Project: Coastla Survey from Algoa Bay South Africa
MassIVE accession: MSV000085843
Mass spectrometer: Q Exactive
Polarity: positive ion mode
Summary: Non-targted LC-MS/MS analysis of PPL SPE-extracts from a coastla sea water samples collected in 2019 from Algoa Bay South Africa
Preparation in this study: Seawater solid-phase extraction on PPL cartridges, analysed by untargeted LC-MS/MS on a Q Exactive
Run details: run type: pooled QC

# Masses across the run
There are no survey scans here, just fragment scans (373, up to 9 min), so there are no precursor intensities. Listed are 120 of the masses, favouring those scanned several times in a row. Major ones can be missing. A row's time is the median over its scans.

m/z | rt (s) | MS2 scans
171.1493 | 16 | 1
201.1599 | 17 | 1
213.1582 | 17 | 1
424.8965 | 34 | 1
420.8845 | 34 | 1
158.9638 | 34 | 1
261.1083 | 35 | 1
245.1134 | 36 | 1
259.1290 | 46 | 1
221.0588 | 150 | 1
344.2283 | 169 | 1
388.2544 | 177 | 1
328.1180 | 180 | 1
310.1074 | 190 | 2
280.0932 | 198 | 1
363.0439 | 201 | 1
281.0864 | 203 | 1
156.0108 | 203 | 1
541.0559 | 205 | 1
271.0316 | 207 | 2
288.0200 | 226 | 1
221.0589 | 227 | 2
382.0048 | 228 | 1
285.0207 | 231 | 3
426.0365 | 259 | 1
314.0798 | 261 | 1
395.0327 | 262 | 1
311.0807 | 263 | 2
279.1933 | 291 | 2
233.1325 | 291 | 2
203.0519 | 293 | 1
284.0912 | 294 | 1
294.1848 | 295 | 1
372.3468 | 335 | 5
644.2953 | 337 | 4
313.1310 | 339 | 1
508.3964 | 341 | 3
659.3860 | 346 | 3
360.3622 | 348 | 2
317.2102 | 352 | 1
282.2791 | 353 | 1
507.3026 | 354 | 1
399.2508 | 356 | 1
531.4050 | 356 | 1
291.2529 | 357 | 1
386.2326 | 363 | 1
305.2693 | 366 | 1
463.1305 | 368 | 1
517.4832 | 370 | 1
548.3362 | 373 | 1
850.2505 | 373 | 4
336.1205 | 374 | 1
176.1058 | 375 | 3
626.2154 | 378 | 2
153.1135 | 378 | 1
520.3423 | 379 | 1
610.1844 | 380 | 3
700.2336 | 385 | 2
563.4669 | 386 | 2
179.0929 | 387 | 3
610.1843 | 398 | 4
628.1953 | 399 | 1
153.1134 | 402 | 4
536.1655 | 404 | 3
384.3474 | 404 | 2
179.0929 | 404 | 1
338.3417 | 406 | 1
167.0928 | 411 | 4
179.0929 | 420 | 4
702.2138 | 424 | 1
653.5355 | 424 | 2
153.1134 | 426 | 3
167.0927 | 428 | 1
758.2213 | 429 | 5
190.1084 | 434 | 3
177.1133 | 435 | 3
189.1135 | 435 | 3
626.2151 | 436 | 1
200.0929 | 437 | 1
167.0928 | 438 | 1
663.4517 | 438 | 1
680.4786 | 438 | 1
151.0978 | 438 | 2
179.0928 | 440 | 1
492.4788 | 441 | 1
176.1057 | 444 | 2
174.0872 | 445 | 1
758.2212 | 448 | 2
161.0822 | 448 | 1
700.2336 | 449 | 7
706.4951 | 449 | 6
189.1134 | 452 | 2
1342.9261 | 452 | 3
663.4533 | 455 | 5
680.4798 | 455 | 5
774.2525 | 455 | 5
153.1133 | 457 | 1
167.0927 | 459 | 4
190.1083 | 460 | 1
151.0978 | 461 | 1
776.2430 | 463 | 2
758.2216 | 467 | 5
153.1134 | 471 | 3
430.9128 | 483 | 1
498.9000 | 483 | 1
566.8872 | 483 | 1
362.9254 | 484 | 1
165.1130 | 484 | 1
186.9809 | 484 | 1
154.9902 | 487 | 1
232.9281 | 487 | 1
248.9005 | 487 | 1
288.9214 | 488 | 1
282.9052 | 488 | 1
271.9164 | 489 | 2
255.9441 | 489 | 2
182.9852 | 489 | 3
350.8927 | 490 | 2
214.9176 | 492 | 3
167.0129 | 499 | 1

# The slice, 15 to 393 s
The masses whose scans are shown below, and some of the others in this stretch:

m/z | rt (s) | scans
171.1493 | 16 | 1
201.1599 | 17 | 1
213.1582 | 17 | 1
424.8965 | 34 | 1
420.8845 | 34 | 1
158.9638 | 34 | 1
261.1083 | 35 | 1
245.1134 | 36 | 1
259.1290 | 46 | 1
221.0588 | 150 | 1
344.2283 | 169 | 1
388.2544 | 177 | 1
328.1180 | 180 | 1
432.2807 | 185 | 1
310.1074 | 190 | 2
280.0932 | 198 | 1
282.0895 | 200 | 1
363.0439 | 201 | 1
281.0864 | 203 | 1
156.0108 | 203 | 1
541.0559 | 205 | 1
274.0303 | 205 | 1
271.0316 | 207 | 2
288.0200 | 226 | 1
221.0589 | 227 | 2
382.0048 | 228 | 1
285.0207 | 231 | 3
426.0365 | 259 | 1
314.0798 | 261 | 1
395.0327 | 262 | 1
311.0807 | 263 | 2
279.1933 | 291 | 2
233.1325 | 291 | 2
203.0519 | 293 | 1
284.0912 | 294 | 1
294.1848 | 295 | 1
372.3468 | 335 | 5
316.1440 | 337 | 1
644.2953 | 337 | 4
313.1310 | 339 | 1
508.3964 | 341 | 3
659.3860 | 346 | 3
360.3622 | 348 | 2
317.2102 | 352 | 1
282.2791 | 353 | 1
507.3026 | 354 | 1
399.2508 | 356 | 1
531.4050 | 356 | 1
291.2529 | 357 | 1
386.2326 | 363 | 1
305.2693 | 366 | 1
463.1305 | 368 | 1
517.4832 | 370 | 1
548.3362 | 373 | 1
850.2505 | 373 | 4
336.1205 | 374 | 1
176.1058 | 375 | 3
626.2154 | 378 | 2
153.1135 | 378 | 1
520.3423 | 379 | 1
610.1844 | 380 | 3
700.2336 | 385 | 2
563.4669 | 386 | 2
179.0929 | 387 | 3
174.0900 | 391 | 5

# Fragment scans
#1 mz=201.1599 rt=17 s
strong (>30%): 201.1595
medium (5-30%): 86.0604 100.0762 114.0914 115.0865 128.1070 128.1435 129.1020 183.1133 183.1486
Best ion formula, uncertain: C10H21N2O2+.
Annotated peaks:
- 201.1595 C10H21N2O2+ (precursor)
- 129.1020 C6H13N2O+ (C4H8O lost)
- 128.1435 C8H18N+ (C2H3NO2 lost)
- 128.1070 C7H14NO+ (C3H7NO lost)
- 115.0865 C5H11N2O+ (C5H10O lost)
- 114.0914 C6H12NO+ (C4H9NO lost)
- 100.0762 C5H10NO+
- 86.0604 C4H8NO+

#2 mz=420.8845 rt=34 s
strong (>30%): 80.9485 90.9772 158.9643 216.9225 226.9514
Likely inorganic or metal-containing ion.

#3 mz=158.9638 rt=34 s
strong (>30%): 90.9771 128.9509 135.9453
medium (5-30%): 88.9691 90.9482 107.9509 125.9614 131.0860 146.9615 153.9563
Likely salt cluster ion.

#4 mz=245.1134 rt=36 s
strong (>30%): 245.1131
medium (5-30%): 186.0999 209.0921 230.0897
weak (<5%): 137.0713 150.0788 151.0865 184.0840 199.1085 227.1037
Likely Palythine, COC1=C(NCC(=O)O)CC(O)(CO)CC1=N (C10H16N2O5, [M+H]+). Class: Carboxylic acids and derivatives.
Annotated peaks:
- 245.1131 C10H17N2O5+ (precursor)
- 230.0897 C9H14N2O5+•
- 227.1037 C10H15N2O4+ (H2O lost)
- 209.0921 C10H13N2O3+ (2 H2O lost)
- 199.1085 C9H15N2O3+ (CH2O2 lost)
- 151.0865 C8H11N2O+ (C2H6O4 lost)
- 137.0713 C7H9N2O+
Ranked candidates for C10H16N2O5 [M+H]+:
- Palythine, COC1=C(NCC(=O)O)CC(O)(CO)CC1=N 0.79
- other 0.21

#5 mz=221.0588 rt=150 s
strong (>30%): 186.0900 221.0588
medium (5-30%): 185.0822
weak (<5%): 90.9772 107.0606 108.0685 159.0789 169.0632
Ion C10H10ClN4+, likely [M+H]+ of C10H9ClN4; structure open.
Annotated peaks:
- 221.0588 C10H10ClN4+ (precursor)
- 186.0900 C10H10N4+•
- 185.0822 C10H9N4+ (HCl lost)
- 108.0685 C6H8N2+•
Ranked candidates for C10H9ClN4 [M+H]+:
- 4-N-(6-chloropyridazin-3-yl)benzene-1,4-diamine, Nc1ccc(Nc2ccc(Cl)nn2)cc1 0.22
- Nc1ccc(Nc2nccc(Cl)n2)cc1 (in silico) 0.03
- other 0.75

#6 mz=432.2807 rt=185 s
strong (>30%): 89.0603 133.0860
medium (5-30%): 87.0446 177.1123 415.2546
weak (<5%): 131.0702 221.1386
Likely Nonaethylene glycol, OCCOCCOCCOCCOCCOCCOCCOCCOCCO (C18H38O10, [M+NH4]+). Class: Organooxygen compounds.
Annotated peaks:
- 415.2546 C18H39O10+ (NH3 lost)
- 177.1123 C8H17O4+
- 133.0860 C6H13O3+
- 89.0603 C4H9O2+
- 87.0446 C4H7O2+
Ranked candidates for C18H38O10 [M+NH4]+:
- Nonaethylene glycol, OCCOCCOCCOCCOCCOCCOCCOCCOCCO 0.88
- other 0.12

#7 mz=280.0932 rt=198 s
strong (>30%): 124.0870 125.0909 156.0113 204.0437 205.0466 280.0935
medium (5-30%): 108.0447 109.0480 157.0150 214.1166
By mass alone: 124.0870 C6H10N3+, 108.0447 C6H6NO+.

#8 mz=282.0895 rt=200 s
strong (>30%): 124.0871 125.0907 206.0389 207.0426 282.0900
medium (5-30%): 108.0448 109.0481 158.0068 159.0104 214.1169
By mass alone: 124.0871 C6H10N3+, 108.0448 C6H6NO+.

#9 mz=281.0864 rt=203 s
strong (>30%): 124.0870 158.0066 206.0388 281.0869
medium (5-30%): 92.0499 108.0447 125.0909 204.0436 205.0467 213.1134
By mass alone: 124.0870 C6H10N3+, 108.0447 C6H6NO+.

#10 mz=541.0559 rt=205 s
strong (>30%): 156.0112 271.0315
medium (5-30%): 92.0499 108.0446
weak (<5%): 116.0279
Possibly a dimer of the ion at 271.0315. By mass alone: 108.0446 C6H6NO+, 92.0499 C6H6N+.

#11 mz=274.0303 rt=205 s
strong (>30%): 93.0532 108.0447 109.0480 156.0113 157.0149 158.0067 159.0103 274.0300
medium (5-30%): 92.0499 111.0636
By mass alone: 108.0447 C6H6NO+, 92.0499 C6H6N+. Candidate ion formulas, none certain: C9H12N3O3S2+ 0.10.

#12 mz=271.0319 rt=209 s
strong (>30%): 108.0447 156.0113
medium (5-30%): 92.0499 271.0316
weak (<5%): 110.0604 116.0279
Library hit: sulfamethizole; C9H10N4O2S2; [M+H]+; Cc1nnc(NS(=O)(=O)c2ccc(N)cc2)s1. Compound class: Benzenoids / Benzene and substituted derivatives.
Annotated peaks:
- 271.0316 C9H11N4O2S2+ (precursor)
- 156.0113 C6H6NO2S+
- 116.0279 C3H6N3S+
- 110.0604 C6H8NO+
- 108.0447 C6H6NO+
- 92.0499 C6H6N+

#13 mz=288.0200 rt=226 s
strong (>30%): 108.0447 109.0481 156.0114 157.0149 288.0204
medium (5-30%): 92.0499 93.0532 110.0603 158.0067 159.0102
Composition C10H11ClN3O3S+; not identified further.
Annotated peaks:
- 288.0204 C10H11ClN3O3S+ (precursor)
- 159.0102 C4H5N3O2S+•
- 156.0114 C6H6NO2S+
- 110.0603 C6H8NO+
- 108.0447 C6H6NO+
- 92.0499 C6H6N+

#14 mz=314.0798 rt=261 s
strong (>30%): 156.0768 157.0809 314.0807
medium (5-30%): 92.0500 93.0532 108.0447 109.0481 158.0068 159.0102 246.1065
By mass alone: 156.0768 C6H10N3O2+, 108.0447 C6H6NO+, 92.0500 C6H6N+.

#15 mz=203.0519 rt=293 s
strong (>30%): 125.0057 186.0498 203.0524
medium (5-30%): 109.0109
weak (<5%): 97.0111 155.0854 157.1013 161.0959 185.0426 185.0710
Tentatively Diphenylsulfoxide, [O-][S+](c1ccccc1)c1ccccc1 (C12H10OS, [M+H]+). Class: Benzene and substituted derivatives.
Annotated peaks:
- 203.0524 C12H11OS+ (precursor)
- 186.0498 C12H10S+•
- 185.0426 C12H9S+ (H2O lost)
- 125.0057 C6H5OS+ (C6H6 lost)
- 109.0109 C6H5S+ (C6H6O lost)
- 97.0111 C5H5S+
Ranked candidates for C12H10OS [M+H]+:
- Diphenylsulfoxide, [O-][S+](c1ccccc1)c1ccccc1 0.65
- other 0.35

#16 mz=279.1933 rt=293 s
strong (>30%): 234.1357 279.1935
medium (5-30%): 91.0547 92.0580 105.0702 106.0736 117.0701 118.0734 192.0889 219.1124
Best ion formula, uncertain: C20H24N+. What was isolated is the M+1 isotope of that ion.

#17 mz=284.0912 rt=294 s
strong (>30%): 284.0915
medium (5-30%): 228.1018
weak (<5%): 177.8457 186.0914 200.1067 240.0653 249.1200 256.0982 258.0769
Best ion formula, uncertain: C16H14NO4+.
Annotated peaks:
- 284.0915 C16H14NO4+ (precursor)
- 258.0769 C14H12NO4+ (C2H2 lost)
- 256.0982 C15H14NO3+ (CO lost)
- 240.0653 C14H10NO3+ (C2H4O lost)
- 228.1018 C14H14NO2+ (C2O2 lost)
- 200.1067 C13H14NO+ (C3O3 lost)
- 186.0914 C12H12NO+ (C4H2O3 lost)

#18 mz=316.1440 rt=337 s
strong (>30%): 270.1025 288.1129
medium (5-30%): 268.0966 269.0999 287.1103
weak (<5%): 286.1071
Losses from the precursor: C2H4 to 288.1129, C2H6O to 270.1025.

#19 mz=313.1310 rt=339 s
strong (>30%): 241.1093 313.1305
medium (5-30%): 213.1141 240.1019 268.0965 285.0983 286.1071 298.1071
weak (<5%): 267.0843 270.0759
Candidate ion formulas, none certain: C16H17N4O3+ 0.10.

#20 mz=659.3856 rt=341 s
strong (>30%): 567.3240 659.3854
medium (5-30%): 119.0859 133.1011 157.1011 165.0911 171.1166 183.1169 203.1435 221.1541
By mass alone: 171.1166 C13H15+, 157.1011 C12H13+, 133.1011 C10H13+, 119.0859 C9H11+. Candidate ion formulas, none certain: C41H56O5P+ 0.18.

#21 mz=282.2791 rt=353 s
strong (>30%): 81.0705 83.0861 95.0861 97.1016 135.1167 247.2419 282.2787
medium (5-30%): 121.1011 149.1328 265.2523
Tentatively the lipid FA 18:1 amide (C18H35NO, [M+H]+).
Annotated peaks:
- 282.2787 C18H36NO+ (precursor)
- 265.2523 C18H33O+ (NH3 lost)
- 247.2419 C18H31+ (H2O + NH3 lost)
- 149.1328 C11H17+
- 135.1167 C10H15+
- 121.1011 C9H13+
- 97.1016 C7H13+
- 95.0861 C7H11+
- 83.0861 C6H11+
- 81.0705 C6H9+

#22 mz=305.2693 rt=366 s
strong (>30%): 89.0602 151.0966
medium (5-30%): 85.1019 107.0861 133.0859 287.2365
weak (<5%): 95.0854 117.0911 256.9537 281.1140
Tentatively 2-[2-(2-undecoxyethoxy)ethoxy]ethanol, CCCCCCCCCCCOCCOCCOCCO or a related isomer (C17H36O4, [M+H]+).
Annotated peaks:
- 151.0966 C6H15O4+
- 117.0911 C6H13O2+
- 107.0861 C8H11+
- 95.0854 C7H11+
- 85.1019 C6H13+

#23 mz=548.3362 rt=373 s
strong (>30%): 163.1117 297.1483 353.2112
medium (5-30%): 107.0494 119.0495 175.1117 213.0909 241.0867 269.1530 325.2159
By mass alone: 107.0494 C7H7O+. Candidate ion formulas, none certain: C27H51NO8P+ 0.23.

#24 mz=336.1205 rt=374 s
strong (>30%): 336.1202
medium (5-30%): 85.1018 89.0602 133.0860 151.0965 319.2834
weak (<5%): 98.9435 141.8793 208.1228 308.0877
Tentatively Coumarin 314, CCOC(=O)c1cc2cc3c4c(c2oc1=O)CCCN4CCC3 (C18H19NO4, [M+Na]+).
Annotated peaks:
- 336.1202 C18H19NNaO4+ (precursor)
- 85.1018 C6H13+
Ranked candidates for C18H19NO4 [M+Na]+:
- Coumarin 314, CCOC(=O)c1cc2cc3c4c(c2oc1=O)CCCN4CCC3 0.63
- other 0.37

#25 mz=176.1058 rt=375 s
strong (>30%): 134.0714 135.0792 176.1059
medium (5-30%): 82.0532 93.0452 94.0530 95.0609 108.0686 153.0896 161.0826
By mass alone: 161.0826 C8H9N4+, 134.0714 C7H8N3+.

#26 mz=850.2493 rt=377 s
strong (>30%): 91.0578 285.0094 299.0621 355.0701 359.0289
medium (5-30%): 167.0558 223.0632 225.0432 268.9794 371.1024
Likely siloxane background ion.

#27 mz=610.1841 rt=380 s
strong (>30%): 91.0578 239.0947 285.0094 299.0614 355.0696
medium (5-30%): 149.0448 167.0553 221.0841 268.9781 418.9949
Likely siloxane background ion.

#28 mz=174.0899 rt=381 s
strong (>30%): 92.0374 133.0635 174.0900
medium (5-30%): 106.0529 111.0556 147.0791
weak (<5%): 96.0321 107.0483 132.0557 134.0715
Losses from the precursor: HCN to 147.0791. By mass alone: 134.0715 C7H8N3+, 132.0557 C7H6N3+.

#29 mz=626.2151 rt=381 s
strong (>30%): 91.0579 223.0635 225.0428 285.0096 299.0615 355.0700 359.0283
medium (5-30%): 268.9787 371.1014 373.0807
Likely siloxane background ion.

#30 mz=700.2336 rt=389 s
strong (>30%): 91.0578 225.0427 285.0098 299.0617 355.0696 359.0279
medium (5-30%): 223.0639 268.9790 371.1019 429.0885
Likely siloxane background ion.

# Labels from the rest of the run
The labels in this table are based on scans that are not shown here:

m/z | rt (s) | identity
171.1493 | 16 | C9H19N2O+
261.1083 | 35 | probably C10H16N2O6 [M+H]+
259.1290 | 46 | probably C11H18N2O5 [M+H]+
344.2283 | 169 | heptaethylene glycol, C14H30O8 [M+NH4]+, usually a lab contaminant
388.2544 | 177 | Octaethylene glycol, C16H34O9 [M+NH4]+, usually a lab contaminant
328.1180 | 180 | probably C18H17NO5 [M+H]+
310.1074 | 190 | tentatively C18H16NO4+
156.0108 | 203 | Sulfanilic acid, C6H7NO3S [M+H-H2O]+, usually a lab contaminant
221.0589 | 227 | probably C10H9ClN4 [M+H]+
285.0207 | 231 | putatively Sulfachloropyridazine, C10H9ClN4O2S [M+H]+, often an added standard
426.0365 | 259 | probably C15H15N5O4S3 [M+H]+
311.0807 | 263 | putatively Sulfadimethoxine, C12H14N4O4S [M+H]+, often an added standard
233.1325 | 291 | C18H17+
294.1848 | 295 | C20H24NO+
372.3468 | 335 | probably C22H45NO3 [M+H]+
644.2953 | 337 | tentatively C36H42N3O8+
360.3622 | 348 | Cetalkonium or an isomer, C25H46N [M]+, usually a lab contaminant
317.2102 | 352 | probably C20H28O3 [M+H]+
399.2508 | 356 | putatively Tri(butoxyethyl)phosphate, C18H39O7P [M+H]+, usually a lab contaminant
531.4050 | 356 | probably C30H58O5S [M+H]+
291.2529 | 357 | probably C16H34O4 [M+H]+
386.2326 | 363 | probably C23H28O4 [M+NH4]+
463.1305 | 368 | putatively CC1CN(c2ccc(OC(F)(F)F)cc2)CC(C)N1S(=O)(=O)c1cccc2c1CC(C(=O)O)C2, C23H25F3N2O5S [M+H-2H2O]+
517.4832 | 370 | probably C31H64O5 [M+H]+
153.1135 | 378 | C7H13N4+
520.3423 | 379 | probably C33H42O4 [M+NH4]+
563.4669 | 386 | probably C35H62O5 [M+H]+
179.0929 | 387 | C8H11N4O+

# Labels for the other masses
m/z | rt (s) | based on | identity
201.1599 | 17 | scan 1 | tentatively C10H21N2O2+
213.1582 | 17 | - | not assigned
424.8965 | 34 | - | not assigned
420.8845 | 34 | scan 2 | probably an inorganic or metal-containing ion
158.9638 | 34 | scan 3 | probably a salt cluster ion
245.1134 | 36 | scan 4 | likely Palythine, C10H16N2O5 [M+H]+
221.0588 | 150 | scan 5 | probably C10H9ClN4 [M+H]+
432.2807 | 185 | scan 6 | likely Nonaethylene glycol, C18H38O10 [M+NH4]+, usually a lab contaminant
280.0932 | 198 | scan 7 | not assigned
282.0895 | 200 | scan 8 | not assigned
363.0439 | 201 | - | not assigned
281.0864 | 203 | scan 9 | not assigned
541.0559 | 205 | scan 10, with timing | probably [2M+H]+ of the molecule that gives 271.0316 (putatively sulfamethizole), often an added standard
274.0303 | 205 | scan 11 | not assigned
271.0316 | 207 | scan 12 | putatively sulfamethizole, C9H10N4O2S2 [M+H]+, often an added standard
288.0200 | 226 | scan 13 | C10H11ClN3O3S+
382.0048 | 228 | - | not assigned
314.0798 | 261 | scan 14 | not assigned
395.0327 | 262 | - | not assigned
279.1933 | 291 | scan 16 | perhaps an isotope peak of C20H24N+
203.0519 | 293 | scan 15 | tentatively Diphenylsulfoxide, C12H10OS [M+H]+, usually a lab contaminant
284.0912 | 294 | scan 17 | tentatively C16H14NO4+
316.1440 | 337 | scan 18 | not assigned
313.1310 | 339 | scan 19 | not assigned
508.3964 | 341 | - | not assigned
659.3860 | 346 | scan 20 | not assigned
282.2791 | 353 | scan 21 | tentatively FA 18:1 amide, C18H35NO [M+H]+, usually a lab contaminant
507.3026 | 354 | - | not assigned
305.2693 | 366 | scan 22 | tentatively 2-[2-(2-undecoxyethoxy)ethoxy]ethanol or an isomer, C17H36O4 [M+H]+, usually a lab contaminant
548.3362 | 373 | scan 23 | not assigned
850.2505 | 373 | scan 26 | probably a siloxane background ion
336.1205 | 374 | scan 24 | tentatively Coumarin 314, C18H19NO4 [M+Na]+, usually a lab contaminant
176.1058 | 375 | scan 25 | not assigned
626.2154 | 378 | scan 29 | probably a siloxane background ion
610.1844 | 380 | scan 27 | probably a siloxane background ion
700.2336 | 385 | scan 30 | probably a siloxane background ion
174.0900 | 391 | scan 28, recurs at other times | not assigned (perhaps background, or a peak's tail)

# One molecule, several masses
- At 207 s, 2 masses probably come from one molecule, putatively sulfamethizole (C9H10N4O2S2), often an added standard: 271.0316 [M+H]+ and 541.0559 [2M+H]+.